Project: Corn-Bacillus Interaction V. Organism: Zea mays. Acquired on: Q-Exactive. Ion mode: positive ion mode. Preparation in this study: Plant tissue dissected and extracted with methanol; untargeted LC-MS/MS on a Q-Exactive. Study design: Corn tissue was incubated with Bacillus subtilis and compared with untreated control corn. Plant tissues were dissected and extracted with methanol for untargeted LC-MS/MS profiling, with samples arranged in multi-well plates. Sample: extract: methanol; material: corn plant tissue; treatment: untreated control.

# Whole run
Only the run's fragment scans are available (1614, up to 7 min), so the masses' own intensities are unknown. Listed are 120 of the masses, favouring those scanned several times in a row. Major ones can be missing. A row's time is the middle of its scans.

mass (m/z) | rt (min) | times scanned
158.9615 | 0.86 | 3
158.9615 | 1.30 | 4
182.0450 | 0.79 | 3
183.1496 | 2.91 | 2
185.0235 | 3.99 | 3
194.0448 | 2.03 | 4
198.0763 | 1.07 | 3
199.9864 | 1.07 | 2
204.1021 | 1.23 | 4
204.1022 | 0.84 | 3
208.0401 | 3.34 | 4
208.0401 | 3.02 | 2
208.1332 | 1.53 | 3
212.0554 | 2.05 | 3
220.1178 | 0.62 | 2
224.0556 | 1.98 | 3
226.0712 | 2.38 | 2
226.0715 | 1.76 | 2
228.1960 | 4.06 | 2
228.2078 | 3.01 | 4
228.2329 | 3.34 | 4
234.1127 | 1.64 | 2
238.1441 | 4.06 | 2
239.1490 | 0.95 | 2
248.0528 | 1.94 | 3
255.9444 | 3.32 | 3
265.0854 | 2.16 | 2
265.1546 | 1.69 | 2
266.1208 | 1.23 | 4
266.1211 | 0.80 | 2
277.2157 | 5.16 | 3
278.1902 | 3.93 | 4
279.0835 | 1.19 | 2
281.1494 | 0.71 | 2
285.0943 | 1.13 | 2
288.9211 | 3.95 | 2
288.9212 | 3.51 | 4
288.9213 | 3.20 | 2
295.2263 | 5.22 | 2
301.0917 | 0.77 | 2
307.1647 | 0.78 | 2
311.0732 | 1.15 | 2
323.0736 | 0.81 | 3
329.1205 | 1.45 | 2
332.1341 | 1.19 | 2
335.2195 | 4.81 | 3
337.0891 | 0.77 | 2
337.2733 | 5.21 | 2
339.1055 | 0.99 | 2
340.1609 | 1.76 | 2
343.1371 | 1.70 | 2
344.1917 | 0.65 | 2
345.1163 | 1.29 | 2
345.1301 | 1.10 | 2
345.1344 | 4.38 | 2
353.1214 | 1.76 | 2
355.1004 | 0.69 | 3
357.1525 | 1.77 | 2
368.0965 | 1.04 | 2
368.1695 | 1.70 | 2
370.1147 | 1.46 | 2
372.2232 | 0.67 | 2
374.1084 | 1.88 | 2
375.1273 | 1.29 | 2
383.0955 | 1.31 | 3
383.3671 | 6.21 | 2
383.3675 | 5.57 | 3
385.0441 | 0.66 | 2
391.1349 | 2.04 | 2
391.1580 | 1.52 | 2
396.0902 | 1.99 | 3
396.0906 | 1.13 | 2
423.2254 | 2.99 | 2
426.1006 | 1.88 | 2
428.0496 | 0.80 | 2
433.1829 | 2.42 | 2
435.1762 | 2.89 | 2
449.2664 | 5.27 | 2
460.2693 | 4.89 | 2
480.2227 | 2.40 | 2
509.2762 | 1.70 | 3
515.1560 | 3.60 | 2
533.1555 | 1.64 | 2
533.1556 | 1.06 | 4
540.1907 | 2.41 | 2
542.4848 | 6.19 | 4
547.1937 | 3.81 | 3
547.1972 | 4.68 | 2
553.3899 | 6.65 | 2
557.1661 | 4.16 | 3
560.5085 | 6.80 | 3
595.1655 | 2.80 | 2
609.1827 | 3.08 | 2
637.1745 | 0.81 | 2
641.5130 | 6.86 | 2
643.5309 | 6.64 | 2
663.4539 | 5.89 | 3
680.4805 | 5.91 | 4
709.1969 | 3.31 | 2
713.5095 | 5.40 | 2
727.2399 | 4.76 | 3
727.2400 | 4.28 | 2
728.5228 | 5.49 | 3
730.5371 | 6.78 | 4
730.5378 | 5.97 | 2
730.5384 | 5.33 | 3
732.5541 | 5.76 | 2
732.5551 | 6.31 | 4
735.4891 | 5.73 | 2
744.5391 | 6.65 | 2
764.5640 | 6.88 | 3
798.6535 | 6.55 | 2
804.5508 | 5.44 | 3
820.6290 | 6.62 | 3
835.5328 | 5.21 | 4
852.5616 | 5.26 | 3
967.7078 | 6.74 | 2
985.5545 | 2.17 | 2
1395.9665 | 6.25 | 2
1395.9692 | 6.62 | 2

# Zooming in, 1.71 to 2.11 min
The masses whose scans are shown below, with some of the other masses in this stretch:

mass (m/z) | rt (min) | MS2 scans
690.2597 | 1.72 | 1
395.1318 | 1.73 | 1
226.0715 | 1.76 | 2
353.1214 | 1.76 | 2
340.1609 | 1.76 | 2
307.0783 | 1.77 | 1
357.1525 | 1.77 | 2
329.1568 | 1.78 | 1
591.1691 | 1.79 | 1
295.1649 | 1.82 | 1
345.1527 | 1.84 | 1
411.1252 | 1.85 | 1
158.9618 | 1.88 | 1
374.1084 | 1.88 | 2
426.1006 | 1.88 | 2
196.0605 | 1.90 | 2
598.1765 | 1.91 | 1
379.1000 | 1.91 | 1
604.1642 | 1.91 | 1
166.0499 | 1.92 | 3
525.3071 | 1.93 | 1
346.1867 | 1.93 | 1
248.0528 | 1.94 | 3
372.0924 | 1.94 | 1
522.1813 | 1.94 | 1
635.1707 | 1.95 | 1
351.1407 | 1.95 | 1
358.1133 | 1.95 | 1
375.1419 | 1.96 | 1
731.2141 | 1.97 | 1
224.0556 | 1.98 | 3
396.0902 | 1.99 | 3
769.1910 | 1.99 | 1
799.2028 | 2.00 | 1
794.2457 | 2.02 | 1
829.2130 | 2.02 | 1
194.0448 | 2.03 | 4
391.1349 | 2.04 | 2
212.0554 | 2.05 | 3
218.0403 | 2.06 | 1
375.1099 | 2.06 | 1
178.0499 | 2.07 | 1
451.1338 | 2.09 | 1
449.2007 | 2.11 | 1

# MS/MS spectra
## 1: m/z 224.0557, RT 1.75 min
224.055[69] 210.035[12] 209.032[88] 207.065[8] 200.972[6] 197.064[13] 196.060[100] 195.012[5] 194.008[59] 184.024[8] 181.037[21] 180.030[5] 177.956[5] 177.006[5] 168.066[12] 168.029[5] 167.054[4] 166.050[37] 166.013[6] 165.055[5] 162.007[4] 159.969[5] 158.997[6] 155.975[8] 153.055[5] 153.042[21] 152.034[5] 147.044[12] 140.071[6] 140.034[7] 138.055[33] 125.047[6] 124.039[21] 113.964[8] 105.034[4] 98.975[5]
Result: Tentative composition C10H10NO5+. Estimated probability 0.81.
Annotated peaks: 105.034: C7H5O+; 124.039: C6H6NO2+; 138.055: C7H8NO2+ loss of C3H2O3; 140.034: C6H6NO3+ loss of C4H4O2; 140.071: C7H10NO2+ loss of C3O3; 147.044: C9H7O2+ loss of CH3NO3; 152.034: C7H6NO3+ loss of C3H4O2; 153.042: C7H7NO3+•; 153.055: C8H9O3+ loss of C2HNO2; 165.055: C9H9O3+ loss of CHNO2; 166.013: C7H4NO4+ loss of C3H6O; 166.050: C8H8NO3+ loss of C2H2O2; 168.029: C7H6NO4+ loss of C3H4O; 168.066: C8H10NO3+ loss of C2O2; 180.030: C8H6NO4+ loss of C2H4O; 181.037: C8H7NO4+•; 184.024: C7H6NO5+ loss of C3H4; 196.060: C9H10NO4+ loss of CO; 209.032: C9H7NO5+•; 224.055: C10H10NO5+ precursor

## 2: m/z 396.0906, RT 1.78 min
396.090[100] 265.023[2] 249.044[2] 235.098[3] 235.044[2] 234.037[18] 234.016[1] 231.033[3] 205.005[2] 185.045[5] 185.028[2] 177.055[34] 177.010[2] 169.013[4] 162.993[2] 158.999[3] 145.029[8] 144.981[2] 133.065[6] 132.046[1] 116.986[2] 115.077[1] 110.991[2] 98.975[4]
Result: Tentatively DIMBOA + O-Hex, COc1ccc2c(c1)OC(OC1OC(CO)C(O)C(O)C1O)C(=O)N2O or a related isomer (C15H19NO10, [M+Na]+). A better scan would help confirm this. Estimated probability 0.63.
Annotated peaks: 133.065: C9H9O+; 145.029: C9H5O2+; 169.013: C7H5O5+; 177.055: C10H9O3+; 185.028: C4H9O8+; 185.045: C8H9O5+; 234.037: C9H9NNaO5+; 235.044: C8H11O8+; 235.098: C13H15O4+; 396.090: C15H19NNaO10+ precursor

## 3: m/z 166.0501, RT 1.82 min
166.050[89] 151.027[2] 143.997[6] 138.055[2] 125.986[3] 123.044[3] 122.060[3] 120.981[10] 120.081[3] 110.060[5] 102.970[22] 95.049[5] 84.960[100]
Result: Reads as calcium adduct ion (CaC2H12N3O3+). Estimated probability 0.59.

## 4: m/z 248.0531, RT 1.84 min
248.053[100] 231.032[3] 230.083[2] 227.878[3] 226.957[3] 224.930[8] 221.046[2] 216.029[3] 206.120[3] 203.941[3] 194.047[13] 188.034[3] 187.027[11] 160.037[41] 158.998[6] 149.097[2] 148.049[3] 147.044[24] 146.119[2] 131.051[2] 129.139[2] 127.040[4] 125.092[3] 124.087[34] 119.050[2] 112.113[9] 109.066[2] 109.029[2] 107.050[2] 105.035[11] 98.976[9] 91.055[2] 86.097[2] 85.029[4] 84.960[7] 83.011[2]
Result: Composition C10H11NNaO5+; not identified further. This ion alone may not settle the call.

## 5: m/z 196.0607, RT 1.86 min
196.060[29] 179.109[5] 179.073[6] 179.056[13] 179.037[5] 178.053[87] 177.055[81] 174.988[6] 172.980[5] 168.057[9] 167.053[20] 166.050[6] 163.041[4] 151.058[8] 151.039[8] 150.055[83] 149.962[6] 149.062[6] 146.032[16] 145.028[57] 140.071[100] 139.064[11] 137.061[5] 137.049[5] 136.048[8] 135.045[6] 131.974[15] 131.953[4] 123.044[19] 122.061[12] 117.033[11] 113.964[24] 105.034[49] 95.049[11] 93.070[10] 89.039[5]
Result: Ion C9H10NO4+, likely [M+H]+ of C9H9NO4; structure open.

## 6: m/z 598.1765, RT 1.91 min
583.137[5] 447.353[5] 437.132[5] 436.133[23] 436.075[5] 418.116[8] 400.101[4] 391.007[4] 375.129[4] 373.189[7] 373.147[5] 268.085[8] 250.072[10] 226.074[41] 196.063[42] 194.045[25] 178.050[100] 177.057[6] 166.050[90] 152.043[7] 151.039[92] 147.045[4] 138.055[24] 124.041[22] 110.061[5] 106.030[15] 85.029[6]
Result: Tentative composition C26H32NO15+. Estimated probability 0.59.
Annotated peaks: 85.029: C4H5O2+; 147.045: C9H7O2+; 151.039: C8H7O3+; 166.050: C8H8NO3+; 178.050: C9H8NO3+; 194.045: C9H8NO4+; 250.072: C12H12NO5+; 375.129: C16H23O10+; 400.101: C20H18NO8+; 418.116: C20H20NO9+

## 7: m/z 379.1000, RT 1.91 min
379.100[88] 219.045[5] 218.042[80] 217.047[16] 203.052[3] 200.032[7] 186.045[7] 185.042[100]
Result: Ion C16H20NaO9+, likely [M+Na]+ of C16H20O9; structure open. Estimated probability 0.97.
Ranked candidates for C16H20O9 [M+Na]+: Feruloyl Hexoside, COc1cc(C=CC(=O)OC2OC(CO)C(O)C(O)C2O)ccc1O 0.12; COc1ccc(C=CC(=O)OC2OC(CO)C(O)C(O)C2O)cc1O 0.03; none of these 0.85
Annotated peaks: 185.042: C6H10NaO5+; 217.047: C10H10NaO4+; 218.042: C8H10O7+•; 379.100: C16H20NaO9+ precursor

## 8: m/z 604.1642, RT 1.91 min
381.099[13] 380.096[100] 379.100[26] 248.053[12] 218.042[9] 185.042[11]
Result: Ion C26H31NNaO14+, likely [M+Na]+ of C26H31NO14; structure open. Estimated probability 0.75.
Annotated peaks: 185.042: C6H10NaO5+; 218.042: C9H9NNaO4+; 248.053: C10H11NNaO5+; 379.100: C16H20NaO9+

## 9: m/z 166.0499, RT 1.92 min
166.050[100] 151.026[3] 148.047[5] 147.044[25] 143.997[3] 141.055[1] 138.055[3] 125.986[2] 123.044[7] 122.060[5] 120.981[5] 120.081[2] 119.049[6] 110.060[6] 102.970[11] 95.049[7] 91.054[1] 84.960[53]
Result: Composition C8H8NO3+; not identified further. Possibly formed in the source.

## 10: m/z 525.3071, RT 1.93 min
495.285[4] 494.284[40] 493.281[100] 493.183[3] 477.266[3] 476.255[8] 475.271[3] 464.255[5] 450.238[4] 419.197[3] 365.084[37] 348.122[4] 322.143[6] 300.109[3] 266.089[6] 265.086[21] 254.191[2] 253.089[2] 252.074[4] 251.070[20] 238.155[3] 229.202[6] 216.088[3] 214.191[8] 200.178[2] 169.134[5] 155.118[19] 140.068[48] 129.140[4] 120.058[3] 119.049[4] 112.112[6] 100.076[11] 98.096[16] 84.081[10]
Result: Ion C29H41N4O5+, likely [M+H]+ of C29H40N4O5; structure open. A better scan would help confirm this. Estimated probability 0.92.
Ranked candidates for C29H40N4O5 [M+H]+: COc1cc(C=CC(=O)N(CCCNCCCCNCCCN)C(=O)C=Cc2ccc(O)cc2)ccc1O 0.15; COc1cc(C=CC(=O)N2CCCCNCCCNC(c3ccc(O)cc3)CC(=O)NCCC2)ccc1O (in silico) 0.08; none of these 0.77
Annotated peaks: 84.081: C5H10N+; 98.096: C6H12N+; 100.076: C5H10NO+; 112.112: C7H14N+; 119.049: C8H7O+; 155.118: C8H15N2O+; 169.134: C9H17N2O+; 214.191: C11H24N3O+; 229.202: C11H25N4O+; 251.070: C16H11O3+; 265.086: C17H13O3+; 322.143: C20H20NO3+; 464.255: C27H34N3O4+ loss of C2H7NO; 476.255: C28H34N3O4+; 493.281: C28H37N4O4+ loss of CH4O

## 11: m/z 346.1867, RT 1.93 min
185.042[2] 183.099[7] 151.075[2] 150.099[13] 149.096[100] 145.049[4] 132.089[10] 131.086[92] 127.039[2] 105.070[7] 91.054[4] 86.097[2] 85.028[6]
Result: Ion C16H28NO7+, likely [M+NH4]+ of C16H24O7; structure open. Estimated probability 0.98.
Annotated peaks: 85.028: C4H5O2+; 91.054: C7H7+; 105.070: C8H9+; 131.086: C10H11+; 145.049: C6H9O4+; 149.096: C10H13O+

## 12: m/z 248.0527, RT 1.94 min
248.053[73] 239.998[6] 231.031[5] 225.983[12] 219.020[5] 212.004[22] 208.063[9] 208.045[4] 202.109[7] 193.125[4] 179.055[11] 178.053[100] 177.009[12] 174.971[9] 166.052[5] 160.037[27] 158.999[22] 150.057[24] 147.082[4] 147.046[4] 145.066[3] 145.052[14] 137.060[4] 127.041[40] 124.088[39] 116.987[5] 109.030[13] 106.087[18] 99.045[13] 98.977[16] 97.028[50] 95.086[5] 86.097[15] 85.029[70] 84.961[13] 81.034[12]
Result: Composition C10H11NNaO5+; not identified further. This ion alone may not settle the call.

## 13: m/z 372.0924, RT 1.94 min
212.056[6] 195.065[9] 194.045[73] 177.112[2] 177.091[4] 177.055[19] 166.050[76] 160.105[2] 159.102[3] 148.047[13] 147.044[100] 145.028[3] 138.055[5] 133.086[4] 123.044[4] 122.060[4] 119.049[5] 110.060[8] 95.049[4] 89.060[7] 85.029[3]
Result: Ion C15H18NO10+, likely [M+H]+ of C15H17NO10; structure open. Estimated probability 0.96.
Ranked candidates for C15H17NO10 [M+H]+: COc1ccc2c(c1)OC(OC1OC(CO)C(O)C(O)C1=O)C(=O)N2O (in silico) 0.11; none of these 0.89
Annotated peaks: 89.060: C4H9O2+; 110.060: C6H8NO+; 119.049: C8H7O+; 123.044: C7H7O2+; 133.086: C6H13O3+; 138.055: C7H8NO2+; 147.044: C9H7O2+; 166.050: C8H8NO3+; 177.055: C10H9O3+; 177.091: C11H13O2+; 194.045: C9H8NO4+; 195.065: C10H11O4+; 212.056: C9H10NO5+

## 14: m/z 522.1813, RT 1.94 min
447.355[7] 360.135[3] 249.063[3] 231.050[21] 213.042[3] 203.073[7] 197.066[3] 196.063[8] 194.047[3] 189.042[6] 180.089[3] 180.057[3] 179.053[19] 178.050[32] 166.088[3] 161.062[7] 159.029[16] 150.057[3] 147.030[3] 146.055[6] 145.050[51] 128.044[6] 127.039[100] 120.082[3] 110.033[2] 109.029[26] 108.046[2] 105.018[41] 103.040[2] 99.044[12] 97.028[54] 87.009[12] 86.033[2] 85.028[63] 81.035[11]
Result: Composition C21H32NO14+; not identified further. Estimated probability 0.97.
Annotated peaks: 81.035: C5H5O+; 85.028: C4H5O2+; 87.009: C3H3O3+; 97.028: C5H5O2+; 99.044: C5H7O2+; 105.018: C3H5O4+; 109.029: C6H5O2+; 127.039: C6H7O3+; 145.050: C6H9O4+; 159.029: C6H7O5+; 178.050: C9H8NO3+; 231.050: C9H11O7+

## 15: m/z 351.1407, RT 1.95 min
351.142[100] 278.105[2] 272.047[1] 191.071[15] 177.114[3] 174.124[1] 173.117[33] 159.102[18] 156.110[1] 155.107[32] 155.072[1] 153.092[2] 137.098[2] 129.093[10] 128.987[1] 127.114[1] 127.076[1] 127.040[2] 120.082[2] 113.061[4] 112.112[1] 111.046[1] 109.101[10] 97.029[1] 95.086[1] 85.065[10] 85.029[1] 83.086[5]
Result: Comes out with scan 11, and the two masses fit one molecule, C16H24O7, as [M+NH4]+ there and [M+Na]+ here. That would make the ion C16H24NaO7+.
Annotated peaks: 83.086: C6H11+; 85.029: C4H5O2+; 85.065: C5H9O+; 109.101: C8H13+; 113.061: C6H9O2+; 127.040: C6H7O3+; 155.107: C9H15O2+; 159.102: C8H15O3+; 173.117: C9H17O3+; 191.071: C11H11O3+; 351.142: C16H24NaO7+ precursor

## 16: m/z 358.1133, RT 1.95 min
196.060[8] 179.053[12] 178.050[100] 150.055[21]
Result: [M+H]+ of C15H19NO9; probably HMBOA + O-Hex, COc1ccc2c(c1)OC(OC1OC(CO)C(O)C(O)C1O)C(=O)N2 or a near isomer. Estimated probability 0.75.
Annotated peaks: 150.055: C8H8NO2+; 178.050: C9H8NO3+; 196.060: C9H10NO4+

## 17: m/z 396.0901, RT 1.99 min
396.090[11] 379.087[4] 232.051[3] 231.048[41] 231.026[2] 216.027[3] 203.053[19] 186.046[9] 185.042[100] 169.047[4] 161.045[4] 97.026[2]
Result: [M+Na]+ of C15H19NO10; probably DIMBOA + O-Hex, COc1ccc2c(c1)OC(OC1OC(CO)C(O)C(O)C1O)C(=O)N2O or a near isomer. Estimated probability 0.86.
Annotated peaks: 185.042: C6H10NaO5+; 203.053: C6H12NaO6+; 231.048: C7H12NaO7+; 396.090: C15H19NNaO10+ precursor

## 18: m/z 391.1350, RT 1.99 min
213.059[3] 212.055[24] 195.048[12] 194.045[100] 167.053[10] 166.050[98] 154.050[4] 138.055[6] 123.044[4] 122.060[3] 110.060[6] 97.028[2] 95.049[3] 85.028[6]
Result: Appears at about the same time as scan 17, and the two masses fit one molecule, C15H19NO10, as [M+Na]+ there and [M+NH4]+ here. [M+NH4]+ of C15H19NO10: DIMBOA + O-Hex, COc1ccc2c(c1)OC(OC1OC(CO)C(O)C(O)C1O)C(=O)N2O, or an isomer much like it. Estimated probability 0.90. Likely class: Organooxygen compounds.
Annotated peaks: 85.028: C4H5O2+; 110.060: C6H8NO+; 123.044: C7H7O2+; 138.055: C7H8NO2+; 154.050: C7H8NO3+; 166.050: C8H8NO3+; 194.045: C9H8NO4+; 212.055: C9H10NO5+

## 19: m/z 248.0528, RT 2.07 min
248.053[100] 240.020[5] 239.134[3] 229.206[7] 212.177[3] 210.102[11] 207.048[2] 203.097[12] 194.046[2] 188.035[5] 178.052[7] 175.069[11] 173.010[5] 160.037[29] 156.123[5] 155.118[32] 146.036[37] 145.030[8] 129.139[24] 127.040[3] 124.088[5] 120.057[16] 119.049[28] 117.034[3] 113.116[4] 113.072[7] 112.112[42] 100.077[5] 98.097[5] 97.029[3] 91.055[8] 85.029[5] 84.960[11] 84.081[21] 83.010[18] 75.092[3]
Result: Tentative composition C10H11NNaO5+. A better scan would help confirm this.

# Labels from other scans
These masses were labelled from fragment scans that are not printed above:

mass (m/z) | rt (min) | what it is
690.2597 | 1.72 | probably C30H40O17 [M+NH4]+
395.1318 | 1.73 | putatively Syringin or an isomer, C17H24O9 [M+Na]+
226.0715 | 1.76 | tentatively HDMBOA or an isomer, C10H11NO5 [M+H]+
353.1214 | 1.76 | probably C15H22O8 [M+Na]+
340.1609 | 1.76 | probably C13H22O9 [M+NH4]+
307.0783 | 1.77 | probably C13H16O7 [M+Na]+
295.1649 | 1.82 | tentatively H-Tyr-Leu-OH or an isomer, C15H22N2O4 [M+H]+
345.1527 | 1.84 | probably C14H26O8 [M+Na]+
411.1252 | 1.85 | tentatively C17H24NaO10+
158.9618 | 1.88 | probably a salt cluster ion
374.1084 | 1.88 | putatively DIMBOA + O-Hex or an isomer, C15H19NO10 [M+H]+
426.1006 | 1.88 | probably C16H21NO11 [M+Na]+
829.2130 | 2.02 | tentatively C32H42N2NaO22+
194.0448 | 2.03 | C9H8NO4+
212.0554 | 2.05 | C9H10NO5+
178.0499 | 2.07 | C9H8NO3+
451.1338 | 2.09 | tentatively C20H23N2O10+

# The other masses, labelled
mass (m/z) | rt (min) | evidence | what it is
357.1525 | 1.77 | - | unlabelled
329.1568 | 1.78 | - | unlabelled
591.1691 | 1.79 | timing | probably [2M+Na]+ of the molecule that gives 307.0783 (C13H16O7)
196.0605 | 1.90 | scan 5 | probably C9H9NO4 [M+H]+
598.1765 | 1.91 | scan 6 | tentatively C26H32NO15+
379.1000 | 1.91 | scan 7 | probably C16H20O9 [M+Na]+
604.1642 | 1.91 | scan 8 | probably C26H31NO14 [M+Na]+
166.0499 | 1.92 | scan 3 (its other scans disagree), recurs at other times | probably a calcium adduct ion (perhaps background, or a peak's tail)
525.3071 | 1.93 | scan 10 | probably C29H40N4O5 [M+H]+
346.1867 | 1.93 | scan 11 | probably C16H24O7 [M+NH4]+
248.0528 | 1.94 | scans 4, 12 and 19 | probably C10H11NNaO5+
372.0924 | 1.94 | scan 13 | probably C15H17NO10 [M+H]+
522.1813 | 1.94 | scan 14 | C21H32NO14+
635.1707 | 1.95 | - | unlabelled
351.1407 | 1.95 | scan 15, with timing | probably [M+Na]+ of the molecule that gives 346.1867 (C16H24O7)
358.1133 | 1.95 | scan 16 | likely HMBOA + O-Hex or an isomer, C15H19NO9 [M+H]+
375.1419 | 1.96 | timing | probably [M+NH4]+ of the molecule that gives 358.1133 (likely HMBOA + O-Hex or an isomer)
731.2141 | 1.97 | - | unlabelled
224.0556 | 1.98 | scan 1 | tentatively C10H10NO5+
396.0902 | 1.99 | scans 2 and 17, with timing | probably [M+Na]+ of the molecule that gives 391.1349 (DIMBOA + O-Hex or an isomer)
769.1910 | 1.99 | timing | probably [2M+Na]+ of the molecule that gives 391.1349 (DIMBOA + O-Hex or an isomer)
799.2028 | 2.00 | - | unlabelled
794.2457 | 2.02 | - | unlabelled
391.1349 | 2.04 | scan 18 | DIMBOA + O-Hex or an isomer, C15H19NO10 [M+NH4]+
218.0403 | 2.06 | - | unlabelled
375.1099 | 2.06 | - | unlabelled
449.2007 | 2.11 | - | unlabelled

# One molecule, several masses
- At 1.77 min, 2 masses probably come from one molecule, C13H16O7: 307.0783 [M+Na]+ and 591.1691 [2M+Na]+.
- At 1.93 min, 2 masses probably come from one molecule, C16H24O7: 346.1867 [M+NH4]+ and 351.1407 [M+Na]+.
- At 1.95 min, 2 masses probably come from one molecule, likely HMBOA + O-Hex or an isomer (C15H19NO9): 358.1133 [M+H]+ and 375.1419 [M+NH4]+.
- At 2.04 min, 3 masses probably come from one molecule, DIMBOA + O-Hex or an isomer (C15H19NO10): 391.1349 [M+NH4]+, 396.0902 [M+Na]+ and 769.1910 [2M+Na]+.